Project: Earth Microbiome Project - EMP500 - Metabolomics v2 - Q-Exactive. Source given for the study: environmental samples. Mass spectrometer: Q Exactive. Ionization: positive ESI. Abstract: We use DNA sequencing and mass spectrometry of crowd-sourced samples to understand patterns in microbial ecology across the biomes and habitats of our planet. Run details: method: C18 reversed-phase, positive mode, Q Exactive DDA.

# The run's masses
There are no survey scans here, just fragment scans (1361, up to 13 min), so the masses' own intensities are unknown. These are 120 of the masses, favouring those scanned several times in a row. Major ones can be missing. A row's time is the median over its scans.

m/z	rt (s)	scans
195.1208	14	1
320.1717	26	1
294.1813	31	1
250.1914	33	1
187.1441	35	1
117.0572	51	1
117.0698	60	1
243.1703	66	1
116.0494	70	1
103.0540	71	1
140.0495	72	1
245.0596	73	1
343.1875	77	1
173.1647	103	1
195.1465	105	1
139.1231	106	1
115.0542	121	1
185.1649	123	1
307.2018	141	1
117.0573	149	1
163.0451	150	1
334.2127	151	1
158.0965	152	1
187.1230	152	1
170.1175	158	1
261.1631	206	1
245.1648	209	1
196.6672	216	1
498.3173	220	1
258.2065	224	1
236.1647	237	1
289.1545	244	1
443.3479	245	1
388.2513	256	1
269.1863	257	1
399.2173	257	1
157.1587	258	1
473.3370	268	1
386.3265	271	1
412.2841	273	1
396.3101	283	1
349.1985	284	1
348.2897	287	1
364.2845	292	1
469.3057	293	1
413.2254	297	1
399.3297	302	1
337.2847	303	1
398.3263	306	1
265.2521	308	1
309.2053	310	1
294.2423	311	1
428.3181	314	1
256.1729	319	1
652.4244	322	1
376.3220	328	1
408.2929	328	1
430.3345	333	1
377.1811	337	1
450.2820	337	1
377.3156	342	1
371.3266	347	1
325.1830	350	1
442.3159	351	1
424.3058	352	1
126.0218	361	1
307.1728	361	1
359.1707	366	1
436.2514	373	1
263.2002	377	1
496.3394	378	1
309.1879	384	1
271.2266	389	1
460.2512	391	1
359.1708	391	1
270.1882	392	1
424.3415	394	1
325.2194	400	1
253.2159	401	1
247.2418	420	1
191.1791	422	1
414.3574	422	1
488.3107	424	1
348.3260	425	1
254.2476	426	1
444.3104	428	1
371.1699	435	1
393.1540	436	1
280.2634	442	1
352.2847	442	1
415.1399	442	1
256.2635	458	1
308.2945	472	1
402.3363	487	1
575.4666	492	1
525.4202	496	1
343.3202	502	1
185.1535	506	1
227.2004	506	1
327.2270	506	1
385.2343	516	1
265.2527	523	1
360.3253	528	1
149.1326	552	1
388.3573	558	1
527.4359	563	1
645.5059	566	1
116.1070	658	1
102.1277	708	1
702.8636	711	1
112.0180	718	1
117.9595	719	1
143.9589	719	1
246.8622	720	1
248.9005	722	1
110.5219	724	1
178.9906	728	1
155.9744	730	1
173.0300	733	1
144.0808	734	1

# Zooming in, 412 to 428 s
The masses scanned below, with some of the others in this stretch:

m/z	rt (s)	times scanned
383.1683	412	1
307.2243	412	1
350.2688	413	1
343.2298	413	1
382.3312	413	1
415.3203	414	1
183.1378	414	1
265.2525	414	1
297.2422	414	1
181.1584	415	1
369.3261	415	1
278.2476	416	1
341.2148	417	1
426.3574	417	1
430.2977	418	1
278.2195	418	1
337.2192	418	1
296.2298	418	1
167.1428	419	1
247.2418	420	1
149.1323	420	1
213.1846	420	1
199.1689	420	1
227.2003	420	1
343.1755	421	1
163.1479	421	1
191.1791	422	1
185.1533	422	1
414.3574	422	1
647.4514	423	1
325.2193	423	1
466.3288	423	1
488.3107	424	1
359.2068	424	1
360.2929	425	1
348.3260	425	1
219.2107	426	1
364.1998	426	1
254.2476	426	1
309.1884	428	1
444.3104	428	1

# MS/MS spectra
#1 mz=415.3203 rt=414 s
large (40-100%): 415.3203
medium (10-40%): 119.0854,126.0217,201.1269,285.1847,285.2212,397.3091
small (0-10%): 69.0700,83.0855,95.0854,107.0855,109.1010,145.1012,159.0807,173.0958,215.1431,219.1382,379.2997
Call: Composition C27H43O3+; not identified further. (p = 0.97).
Assigned peaks:
- m/z 69.0700 C5H9+
- m/z 83.0855 C6H11+
- m/z 95.0854 C7H11+
- m/z 107.0855 C8H11+
- m/z 109.1010 C8H13+
- m/z 119.0854 C9H11+
- m/z 145.1012 C11H13+
- m/z 159.0807 C11H11O+
- m/z 173.0958 C12H13O+
- m/z 201.1269 C14H17O+
- m/z 215.1431 C15H19O+
- m/z 219.1382 C14H19O2+
- m/z 285.1847 C19H25O2+
- m/z 285.2212 C20H29O+
- m/z 379.2997 C27H39O+ (2 H2O lost)
- m/z 397.3091 C27H41O2+ (H2O lost)
- m/z 415.3203 precursor

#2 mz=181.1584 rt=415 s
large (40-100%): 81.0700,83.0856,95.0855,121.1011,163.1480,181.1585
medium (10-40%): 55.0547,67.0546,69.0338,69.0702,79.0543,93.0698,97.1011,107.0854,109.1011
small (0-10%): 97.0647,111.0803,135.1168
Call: Composition C12H21O+; not identified further. (p = 1.00).
Assigned peaks:
- m/z 55.0547 C4H7+
- m/z 67.0546 C5H7+
- m/z 69.0338 C4H5O+
- m/z 69.0702 C5H9+
- m/z 79.0543 C6H7+
- m/z 81.0700 C6H9+
- m/z 83.0856 C6H11+ (C6H10O lost)
- m/z 93.0698 C7H9+ (C5H12O lost)
- m/z 95.0855 C7H11+ (C5H10O lost)
- m/z 97.0647 C6H9O+ (C6H12 lost)
- m/z 97.1011 C7H13+ (C5H8O lost)
- m/z 107.0854 C8H11+ (C4H10O lost)
- m/z 109.1011 C8H13+ (C4H8O lost)
- m/z 111.0803 C7H11O+ (C5H10 lost)
- m/z 121.1011 C9H13+ (C3H8O lost)
- m/z 135.1168 C10H15+ (C2H6O lost)
- m/z 163.1480 C12H19+ (H2O lost)
- m/z 181.1585 precursor

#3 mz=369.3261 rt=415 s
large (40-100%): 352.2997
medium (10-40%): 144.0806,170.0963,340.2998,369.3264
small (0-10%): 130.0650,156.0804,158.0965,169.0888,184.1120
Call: Composition C25H41N2+; not identified further. (p = 0.93).
Ranked candidates for C25H40N2 [M+H]+:
- CCCCCCCCCCCCCCC1NCCc2c1[nH]c1ccccc21 (in silico) (0.10)
- CCCCCCCCCCCCC=CCNCCc1c[nH]c2ccccc12 (in silico) (0.07)
- something else (0.83)
Assigned peaks:
- m/z 130.0650 C9H8N+
- m/z 144.0806 C10H10N+
- m/z 170.0963 C12H12N+
- m/z 184.1120 C13H14N+
- m/z 340.2998 C24H38N+ (CH3N lost)
- m/z 352.2997 C25H38N+ (NH3 lost)
- m/z 369.3264 precursor

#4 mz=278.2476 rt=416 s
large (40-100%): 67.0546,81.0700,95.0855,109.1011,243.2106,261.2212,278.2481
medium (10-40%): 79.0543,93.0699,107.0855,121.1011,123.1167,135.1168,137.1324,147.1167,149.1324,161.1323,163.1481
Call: Composition C18H32NO+; not identified further. (p = 0.98). Class: Fatty Acyls.
Assigned peaks:
- m/z 67.0546 C5H7+
- m/z 79.0543 C6H7+
- m/z 81.0700 C6H9+
- m/z 93.0699 C7H9+
- m/z 95.0855 C7H11+
- m/z 107.0855 C8H11+
- m/z 109.1011 C8H13+
- m/z 121.1011 C9H13+
- m/z 123.1167 C9H15+
- m/z 135.1168 C10H15+
- m/z 137.1324 C10H17+
- m/z 147.1167 C11H15+
- m/z 149.1324 C11H17+
- m/z 161.1323 C12H17+
- m/z 163.1481 C12H19+
- m/z 243.2106 C18H27+ (H2O + NH3 lost)
- m/z 261.2212 C18H29O+ (NH3 lost)
- m/z 278.2481 precursor

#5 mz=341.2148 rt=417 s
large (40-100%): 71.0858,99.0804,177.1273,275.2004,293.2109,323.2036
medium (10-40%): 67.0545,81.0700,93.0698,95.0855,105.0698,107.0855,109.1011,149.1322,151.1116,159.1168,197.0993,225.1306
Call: Mass differences fit H2O to 323.2036, CH4S to 293.2109. Ranked ion formulas (unconfirmed): C19H33O3S+, score 0.86. Under C19H33O3S+: assigned ions: 323.2036 C19H31O2S+, 293.2109 C18H29O3+, 275.2004 C18H27O2+, 225.1306 C13H21OS+, 197.0993 C11H17OS+, 177.1273 C12H17O+, 159.1168 C12H15+, 151.1116 C10H15O+, 149.1322 C11H17+, 109.1011 C8H13+, 107.0855 C8H11+, 105.0698 C8H9+, 99.0804 C6H11O+, 95.0855 C7H11+, 93.0698 C7H9+, 81.0700 C6H9+, 71.0858 C5H11+, 67.0545 C5H7+. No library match. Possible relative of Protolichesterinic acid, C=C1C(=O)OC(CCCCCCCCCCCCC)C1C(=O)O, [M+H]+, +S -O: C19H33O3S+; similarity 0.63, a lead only.

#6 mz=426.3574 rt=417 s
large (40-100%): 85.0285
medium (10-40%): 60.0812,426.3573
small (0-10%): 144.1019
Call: Composition C25H48NO4+; not identified further. (p = 1.00).
Assigned peaks:
- m/z 60.0812 C3H10N+
- m/z 85.0285 C4H5O2+
- m/z 426.3573 precursor

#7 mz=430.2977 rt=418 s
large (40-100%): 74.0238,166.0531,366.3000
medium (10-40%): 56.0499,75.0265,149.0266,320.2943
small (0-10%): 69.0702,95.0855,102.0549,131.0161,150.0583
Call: C23H44NO4S+; most likely C23H43NO4S as [M+H]+. No structure assigned. (p = 0.99).
Assigned peaks:
- m/z 56.0499 C3H6N+
- m/z 74.0238 C2H4NO2+
- m/z 75.0265 C3H7S+
- m/z 102.0549 C4H8NO2+
- m/z 149.0266 C5H9O3S+
- m/z 166.0531 C5H12NO3S+
- m/z 320.2943 C21H38NO+
- m/z 366.3000 C22H40NO3+ (CH4OS lost)

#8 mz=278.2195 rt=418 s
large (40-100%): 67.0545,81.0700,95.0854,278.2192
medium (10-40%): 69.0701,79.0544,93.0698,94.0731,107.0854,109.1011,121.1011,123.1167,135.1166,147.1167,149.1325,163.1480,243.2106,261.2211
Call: Composition C18H29O2+; not identified further. What was isolated is the M+1 isotope of that ion. (p = 0.97)

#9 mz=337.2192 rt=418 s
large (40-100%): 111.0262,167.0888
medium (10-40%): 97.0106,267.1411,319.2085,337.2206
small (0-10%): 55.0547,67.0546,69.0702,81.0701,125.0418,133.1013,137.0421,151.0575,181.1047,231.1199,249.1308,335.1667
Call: Best ion formula, uncertain: C20H33O2S+. (p = 0.78).
Assigned peaks:
- m/z 55.0547 C4H7+
- m/z 97.0106 C5H5S+
- m/z 111.0262 C6H7S+
- m/z 151.0575 C9H11S+
- m/z 167.0888 C10H15S+
- m/z 249.1308 C15H21OS+ (C5H12O lost)
- m/z 267.1411 C15H23O2S+ (C5H10 lost)
- m/z 319.2085 C20H31OS+ (H2O lost)
- m/z 337.2206 precursor

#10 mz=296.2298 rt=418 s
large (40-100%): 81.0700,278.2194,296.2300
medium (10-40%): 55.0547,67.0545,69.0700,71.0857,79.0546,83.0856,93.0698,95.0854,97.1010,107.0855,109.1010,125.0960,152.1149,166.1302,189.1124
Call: Composition C18H31O3+; not identified further. What was isolated is the M+1 isotope of that ion. (p = 0.97)

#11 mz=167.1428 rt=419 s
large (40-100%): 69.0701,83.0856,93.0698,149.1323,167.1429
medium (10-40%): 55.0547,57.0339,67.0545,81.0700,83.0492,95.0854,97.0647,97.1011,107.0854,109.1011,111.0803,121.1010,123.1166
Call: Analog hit: 12-Hydroxy lauric acid | O=C(O)CCCCCCCCCCCO | [M+H-2H2O]+ | delta -14.0157 | -CH2. That gives C11H19O+.
Assigned peaks:
- m/z 55.0547 C4H7+
- m/z 57.0339 C3H5O+
- m/z 67.0545 C5H7+
- m/z 69.0701 C5H9+ (C6H10O lost)
- m/z 81.0700 C6H9+ (C5H10O lost)
- m/z 83.0492 C5H7O+ (C6H12 lost)
- m/z 83.0856 C6H11+ (C5H8O lost)
- m/z 93.0698 C7H9+ (C4H10O lost)
- m/z 95.0854 C7H11+ (C4H8O lost)
- m/z 97.0647 C6H9O+ (C5H10 lost)
- m/z 97.1011 C7H13+ (C4H6O lost)
- m/z 107.0854 C8H11+ (C3H8O lost)
- m/z 109.1011 C8H13+ (C3H6O lost)
- m/z 111.0803 C7H11O+ (C4H8 lost)
- m/z 121.1010 C9H13+ (C2H6O lost)
- m/z 123.1166 C9H15+ (C2H4O lost)
- m/z 149.1323 C11H17+ (H2O lost)
- m/z 167.1429 precursor

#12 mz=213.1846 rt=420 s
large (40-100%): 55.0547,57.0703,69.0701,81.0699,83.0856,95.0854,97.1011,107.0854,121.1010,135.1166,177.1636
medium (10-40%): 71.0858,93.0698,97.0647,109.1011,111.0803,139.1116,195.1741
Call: Composition C13H25O2+; not identified further. (p = 1.00).
Ranked candidates:
- 13-Hydroxytridecanoic acid, O=C(O)CCCCCCCCCCCCO as [M+H-H2O]+ (0.04)
- delta-Tridecalactone, CCCCCCCCC1CCCC(=O)O1 as [M+H]+ (0.04)
- 8-hydroxytridecanoic acid, CCCCCC(O)CCCCCCC(=O)O as [M+H-H2O]+ (0.03)
- something else (0.89)
Assigned peaks:
- m/z 55.0547 C4H7+
- m/z 57.0703 C4H9+
- m/z 69.0701 C5H9+
- m/z 71.0858 C5H11+
- m/z 81.0699 C6H9+
- m/z 83.0856 C6H11+
- m/z 93.0698 C7H9+
- m/z 95.0854 C7H11+
- m/z 97.0647 C6H9O+
- m/z 97.1011 C7H13+
- m/z 107.0854 C8H11+
- m/z 109.1011 C8H13+
- m/z 111.0803 C7H11O+
- m/z 135.1166 C10H15+
- m/z 139.1116 C9H15O+ (C4H10O lost)
- m/z 177.1636 C13H21+ (2 H2O lost)
- m/z 195.1741 C13H23O+ (H2O lost)

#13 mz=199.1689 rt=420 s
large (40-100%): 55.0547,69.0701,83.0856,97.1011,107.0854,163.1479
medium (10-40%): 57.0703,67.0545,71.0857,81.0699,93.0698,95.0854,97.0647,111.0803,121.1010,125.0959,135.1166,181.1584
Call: Composition C12H23O2+; not identified further. (p = 1.00).
Assigned peaks:
- m/z 55.0547 C4H7+
- m/z 57.0703 C4H9+
- m/z 67.0545 C5H7+
- m/z 69.0701 C5H9+
- m/z 71.0857 C5H11+
- m/z 81.0699 C6H9+
- m/z 83.0856 C6H11+
- m/z 93.0698 C7H9+
- m/z 95.0854 C7H11+
- m/z 97.0647 C6H9O+
- m/z 97.1011 C7H13+
- m/z 107.0854 C8H11+
- m/z 111.0803 C7H11O+ (C5H12O lost)
- m/z 121.1010 C9H13+
- m/z 125.0959 C8H13O+ (C4H10O lost)
- m/z 135.1166 C10H15+
- m/z 163.1479 C12H19+ (2 H2O lost)
- m/z 181.1584 C12H21O+ (H2O lost)

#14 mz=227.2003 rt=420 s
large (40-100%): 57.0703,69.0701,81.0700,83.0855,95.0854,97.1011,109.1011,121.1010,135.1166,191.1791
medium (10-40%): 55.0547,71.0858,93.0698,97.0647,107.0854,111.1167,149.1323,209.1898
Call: Composition C14H27O2+; not identified further. (p = 1.00).
Assigned peaks:
- m/z 55.0547 C4H7+
- m/z 57.0703 C4H9+
- m/z 69.0701 C5H9+
- m/z 71.0858 C5H11+
- m/z 81.0700 C6H9+
- m/z 83.0855 C6H11+
- m/z 93.0698 C7H9+
- m/z 95.0854 C7H11+
- m/z 97.0647 C6H9O+
- m/z 97.1011 C7H13+
- m/z 107.0854 C8H11+
- m/z 109.1011 C8H13+
- m/z 111.1167 C8H15+
- m/z 121.1010 C9H13+
- m/z 149.1323 C11H17+
- m/z 191.1791 C14H23+ (2 H2O lost)
- m/z 209.1898 C14H25O+ (H2O lost)

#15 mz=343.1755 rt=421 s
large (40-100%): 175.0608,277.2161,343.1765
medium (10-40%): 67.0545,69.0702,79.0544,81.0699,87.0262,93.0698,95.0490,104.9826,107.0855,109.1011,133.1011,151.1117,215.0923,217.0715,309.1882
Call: Mass differences fit H2S to 309.1882. Ranked ion formulas (unconfirmed): C18H31O2S2+, score 0.86. Under C18H31O2S2+: assigned ions: 309.1882 C18H29O2S+, 277.2161 C18H29O2+, 217.0715 C10H17OS2+, 215.0923 C11H19S2+, 175.0608 C8H15S2+, 151.1117 C10H15O+, 133.1011 C10H13+, 109.1011 C8H13+, 107.0855 C8H11+, 104.9826 C3H5S2+, 95.0490 C6H7O+, 93.0698 C7H9+, 87.0262 C4H7S+, 81.0699 C6H9+, 79.0544 C6H7+, 69.0702 C5H9+, 67.0545 C5H7+. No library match.

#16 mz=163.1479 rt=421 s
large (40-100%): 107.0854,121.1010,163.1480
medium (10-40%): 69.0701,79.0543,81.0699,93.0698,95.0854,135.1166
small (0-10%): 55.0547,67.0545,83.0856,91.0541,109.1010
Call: Composition C12H19+; not identified further. Possibly formed in the source. (p = 1.00).
Assigned peaks:
- m/z 55.0547 C4H7+
- m/z 67.0545 C5H7+ (C7H12 lost)
- m/z 69.0701 C5H9+ (C7H10 lost)
- m/z 79.0543 C6H7+ (C6H12 lost)
- m/z 81.0699 C6H9+ (C6H10 lost)
- m/z 83.0856 C6H11+ (C6H8 lost)
- m/z 91.0541 C7H7+ (C5H12 lost)
- m/z 93.0698 C7H9+ (C5H10 lost)
- m/z 95.0854 C7H11+ (C5H8 lost)
- m/z 107.0854 C8H11+ (C4H8 lost)
- m/z 121.1010 C9H13+ (C3H6 lost)
- m/z 135.1166 C10H15+ (C2H4 lost)
- m/z 163.1480 precursor

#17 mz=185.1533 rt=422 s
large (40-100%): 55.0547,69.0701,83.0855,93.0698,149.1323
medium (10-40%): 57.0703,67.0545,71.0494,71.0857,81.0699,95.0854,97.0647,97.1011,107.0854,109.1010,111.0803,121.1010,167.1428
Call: Likely delta-Undecalactone, CCCCCCC1CCCC(=O)O1 or a close isomer (C11H20O2, [M+H]+). (p = 0.80).
Ranked candidates:
- delta-Undecalactone, CCCCCCC1CCCC(=O)O1 as [M+H]+ (0.25)
- 11-hydroxyundecanoic acid, O=C(O)CCCCCCCCCCO as [M+H-H2O]+ (0.06)
- CCCCCCC1(C)CCC(=O)O1 as [M+H]+ (0.04)
- something else (0.65)
Assigned peaks:
- m/z 55.0547 C4H7+
- m/z 57.0703 C4H9+
- m/z 67.0545 C5H7+
- m/z 69.0701 C5H9+
- m/z 71.0494 C4H7O+
- m/z 71.0857 C5H11+
- m/z 81.0699 C6H9+
- m/z 83.0855 C6H11+
- m/z 93.0698 C7H9+
- m/z 95.0854 C7H11+ (C4H10O2 lost)
- m/z 97.0647 C6H9O+ (C5H12O lost)
- m/z 97.1011 C7H13+ (C4H8O2 lost)
- m/z 107.0854 C8H11+
- m/z 109.1010 C8H13+ (C3H8O2 lost)
- m/z 111.0803 C7H11O+ (C4H10O lost)
- m/z 121.1010 C9H13+
- m/z 149.1323 C11H17+ (2 H2O lost)
- m/z 167.1428 C11H19O+ (H2O lost)

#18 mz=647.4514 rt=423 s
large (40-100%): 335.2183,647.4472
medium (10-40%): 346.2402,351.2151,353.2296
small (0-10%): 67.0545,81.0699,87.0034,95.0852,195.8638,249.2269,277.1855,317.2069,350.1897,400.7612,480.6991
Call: Fragments with one fitting formula: 95.0852 C7H11+, 81.0699 C6H9+, 67.0545 C5H7+. No formula scored well. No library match.

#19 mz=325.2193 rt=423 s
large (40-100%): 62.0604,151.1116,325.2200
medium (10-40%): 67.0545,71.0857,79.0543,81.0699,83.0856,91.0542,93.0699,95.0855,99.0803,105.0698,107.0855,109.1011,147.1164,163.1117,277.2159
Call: Mass differences fit CH4S to 277.2159. Fragments with one fitting formula: 163.1117 C11H15O+, 151.1116 C10H15O+, 147.1164 C11H15+, 109.1011 C8H13+, 107.0855 C8H11+, 105.0698 C8H9+, 99.0803 C6H11O+, 95.0855 C7H11+, 93.0699 C7H9+, 91.0542 C7H7+, 83.0856 C6H11+, 81.0699 C6H9+, 79.0543 C6H7+, 71.0857 C5H11+, 67.0545 C5H7+, 62.0604 C2H8NO+. No formula scored well. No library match.

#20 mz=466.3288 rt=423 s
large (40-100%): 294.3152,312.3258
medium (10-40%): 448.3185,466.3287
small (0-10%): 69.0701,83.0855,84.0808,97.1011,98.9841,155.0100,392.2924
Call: C23H49NO6P+; most likely C23H48NO6P as [M+H]+. No structure assigned. (p = 0.97). Class: Glycerophospholipids.
Assigned peaks:
- m/z 84.0808 C5H10N+
- m/z 155.0100 C3H8O5P+
- m/z 294.3152 C20H40N+
- m/z 312.3258 C20H42NO+
- m/z 392.2924 C20H43NO4P+ (C3H6O2 lost)
- m/z 448.3185 C23H47NO5P+ (H2O lost)
- m/z 466.3287 precursor

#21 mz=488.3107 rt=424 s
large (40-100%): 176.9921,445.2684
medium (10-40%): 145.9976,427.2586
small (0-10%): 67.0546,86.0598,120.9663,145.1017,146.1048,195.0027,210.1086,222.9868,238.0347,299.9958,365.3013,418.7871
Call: Appears at about the same time as scan 20, and the two masses fit one molecule, C23H48NO6P, as [M+H]+ there and [M+Na]+ here. Probably LPE O-18:1, C23H48NO6P, as [M+Na]+. (p = 0.71).
Assigned peaks:
- m/z 145.9976 C2H6NNaO3P+
- m/z 176.9921 C3H7NaO5P+
- m/z 195.0027 C3H9NaO6P+
- m/z 365.3013 C21H42NaO3+
- m/z 427.2586 C21H41NaO5P+ (C2H7NO lost)
- m/z 445.2684 C21H43NaO6P+ (C2H5N lost)

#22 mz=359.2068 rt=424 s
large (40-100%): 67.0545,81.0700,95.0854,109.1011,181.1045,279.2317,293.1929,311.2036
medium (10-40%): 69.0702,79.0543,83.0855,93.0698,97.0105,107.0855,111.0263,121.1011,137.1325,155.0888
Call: Mass differences fit CH4S to 311.2036. Fragments with one fitting formula: 137.1325 C10H17+, 121.1011 C9H13+, 109.1011 C8H13+, 107.0855 C8H11+, 95.0854 C7H11+, 93.0698 C7H9+, 83.0855 C6H11+, 81.0700 C6H9+, 79.0543 C6H7+, 69.0702 C5H9+, 67.0545 C5H7+. Ranked ion formulas (unconfirmed): C19H35O2S2+, score 0.35. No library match.

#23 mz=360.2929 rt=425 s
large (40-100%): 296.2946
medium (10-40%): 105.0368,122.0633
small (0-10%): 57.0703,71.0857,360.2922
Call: C20H42NO2S+; most likely C20H41NO2S as [M+H]+. No structure assigned. (p = 0.97).
Ranked candidates for C20H41NO2S [M+H]+:
- CCCCCCCCCCCCCCCC(=O)NCCCS(C)=O (in silico) (0.15)
- something else (0.85)
Assigned peaks:
- m/z 105.0368 C4H9OS+
- m/z 122.0633 C4H12NOS+
- m/z 296.2946 C19H38NO+ (CH4OS lost)
- m/z 360.2922 precursor

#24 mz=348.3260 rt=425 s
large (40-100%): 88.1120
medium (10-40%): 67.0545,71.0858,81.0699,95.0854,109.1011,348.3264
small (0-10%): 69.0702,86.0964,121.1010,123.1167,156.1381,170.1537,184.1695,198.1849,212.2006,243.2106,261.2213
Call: Composition C23H42NO+; not identified further. (p = 1.00).
Assigned peaks:
- m/z 67.0545 C5H7+
- m/z 69.0702 C5H9+
- m/z 71.0858 C5H11+
- m/z 81.0699 C6H9+
- m/z 86.0964 C5H12N+
- m/z 88.1120 C5H14N+
- m/z 95.0854 C7H11+
- m/z 109.1011 C8H13+
- m/z 121.1010 C9H13+
- m/z 123.1167 C9H15+
- m/z 156.1381 C9H18NO+
- m/z 170.1537 C10H20NO+
- m/z 184.1695 C11H22NO+
- m/z 198.1849 C12H24NO+
- m/z 212.2006 C13H26NO+
- m/z 261.2213 C18H29O+ (C5H13N lost)
- m/z 348.3264 precursor

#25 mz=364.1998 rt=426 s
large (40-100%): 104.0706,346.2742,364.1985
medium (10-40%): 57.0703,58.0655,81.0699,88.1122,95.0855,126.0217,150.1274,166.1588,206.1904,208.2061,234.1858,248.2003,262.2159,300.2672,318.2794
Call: Fragments with one fitting formula: 166.1588 C11H20N+, 150.1274 C10H16N+, 104.0706 C4H10NO2+, 95.0855 C7H11+, 88.1122 C5H14N+, 81.0699 C6H9+, 58.0655 C3H8N+, 57.0703 C4H9+. No formula scored well. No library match.

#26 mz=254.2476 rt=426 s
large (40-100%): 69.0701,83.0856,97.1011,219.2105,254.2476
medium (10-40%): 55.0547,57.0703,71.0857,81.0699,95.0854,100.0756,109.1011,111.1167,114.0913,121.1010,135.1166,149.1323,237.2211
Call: C16H32NO+; most likely C16H31NO as [M+H]+. No structure assigned. (p = 0.75).
Assigned peaks:
- m/z 55.0547 C4H7+
- m/z 57.0703 C4H9+
- m/z 69.0701 C5H9+
- m/z 71.0857 C5H11+
- m/z 81.0699 C6H9+
- m/z 83.0856 C6H11+
- m/z 95.0854 C7H11+
- m/z 97.1011 C7H13+
- m/z 100.0756 C5H10NO+
- m/z 109.1011 C8H13+
- m/z 111.1167 C8H15+
- m/z 114.0913 C6H12NO+
- m/z 121.1010 C9H13+
- m/z 135.1166 C10H15+
- m/z 219.2105 C16H27+ (H2O + NH3 lost)
- m/z 237.2211 C16H29O+ (NH3 lost)
- m/z 254.2476 precursor

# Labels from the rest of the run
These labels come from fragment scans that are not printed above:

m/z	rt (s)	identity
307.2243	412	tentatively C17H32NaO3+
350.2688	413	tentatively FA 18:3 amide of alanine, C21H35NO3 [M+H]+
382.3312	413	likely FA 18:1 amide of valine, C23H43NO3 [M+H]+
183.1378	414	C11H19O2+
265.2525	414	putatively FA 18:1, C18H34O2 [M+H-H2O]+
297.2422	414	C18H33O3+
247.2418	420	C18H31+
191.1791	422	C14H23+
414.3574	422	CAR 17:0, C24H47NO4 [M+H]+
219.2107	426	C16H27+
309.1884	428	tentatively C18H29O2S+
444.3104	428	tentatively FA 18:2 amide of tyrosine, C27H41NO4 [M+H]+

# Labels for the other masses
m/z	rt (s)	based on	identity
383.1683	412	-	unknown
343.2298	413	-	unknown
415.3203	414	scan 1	C27H43O3+
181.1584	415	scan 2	C12H21O+
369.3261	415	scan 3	C25H41N2+
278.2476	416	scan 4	C18H32NO+
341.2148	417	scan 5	unknown
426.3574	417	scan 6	C25H48NO4+
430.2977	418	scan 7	probably C23H43NO4S [M+H]+
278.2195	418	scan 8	perhaps an isotope peak of C18H29O2+
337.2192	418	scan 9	tentatively C20H33O2S+
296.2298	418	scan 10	perhaps an isotope peak of C18H31O3+
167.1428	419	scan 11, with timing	probably [M+H-H2O]+ of the molecule that gives 185.1533 (likely delta-Undecalactone or an isomer)
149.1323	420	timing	probably [M+H-2H2O]+ of the molecule that gives 185.1533 (likely delta-Undecalactone or an isomer)
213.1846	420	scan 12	C13H25O2+
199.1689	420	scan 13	C12H23O2+
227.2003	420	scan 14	C14H27O2+
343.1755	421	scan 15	unknown
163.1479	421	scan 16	C12H19+
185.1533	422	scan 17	likely delta-Undecalactone or an isomer, C11H20O2 [M+H]+
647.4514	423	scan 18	unknown
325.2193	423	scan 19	unknown
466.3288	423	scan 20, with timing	probably [M+H]+ of the molecule that gives 488.3107 (likely LPE O-18:1)
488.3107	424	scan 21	likely LPE O-18:1, C23H48NO6P [M+Na]+
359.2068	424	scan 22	unknown
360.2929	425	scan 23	probably C20H41NO2S [M+H]+
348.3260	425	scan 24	C23H42NO+
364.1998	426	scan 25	unknown
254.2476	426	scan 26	probably C16H31NO [M+H]+

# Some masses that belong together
- At 422 s, 3 masses probably come from one molecule, likely delta-Undecalactone or an isomer (C11H20O2): 185.1533 [M+H]+, 167.1428 [M+H-H2O]+ and 149.1323 [M+H-2H2O]+.
- At 424 s, 2 masses probably come from one molecule, likely LPE O-18:1 (C23H48NO6P): 488.3107 [M+Na]+ and 466.3288 [M+H]+.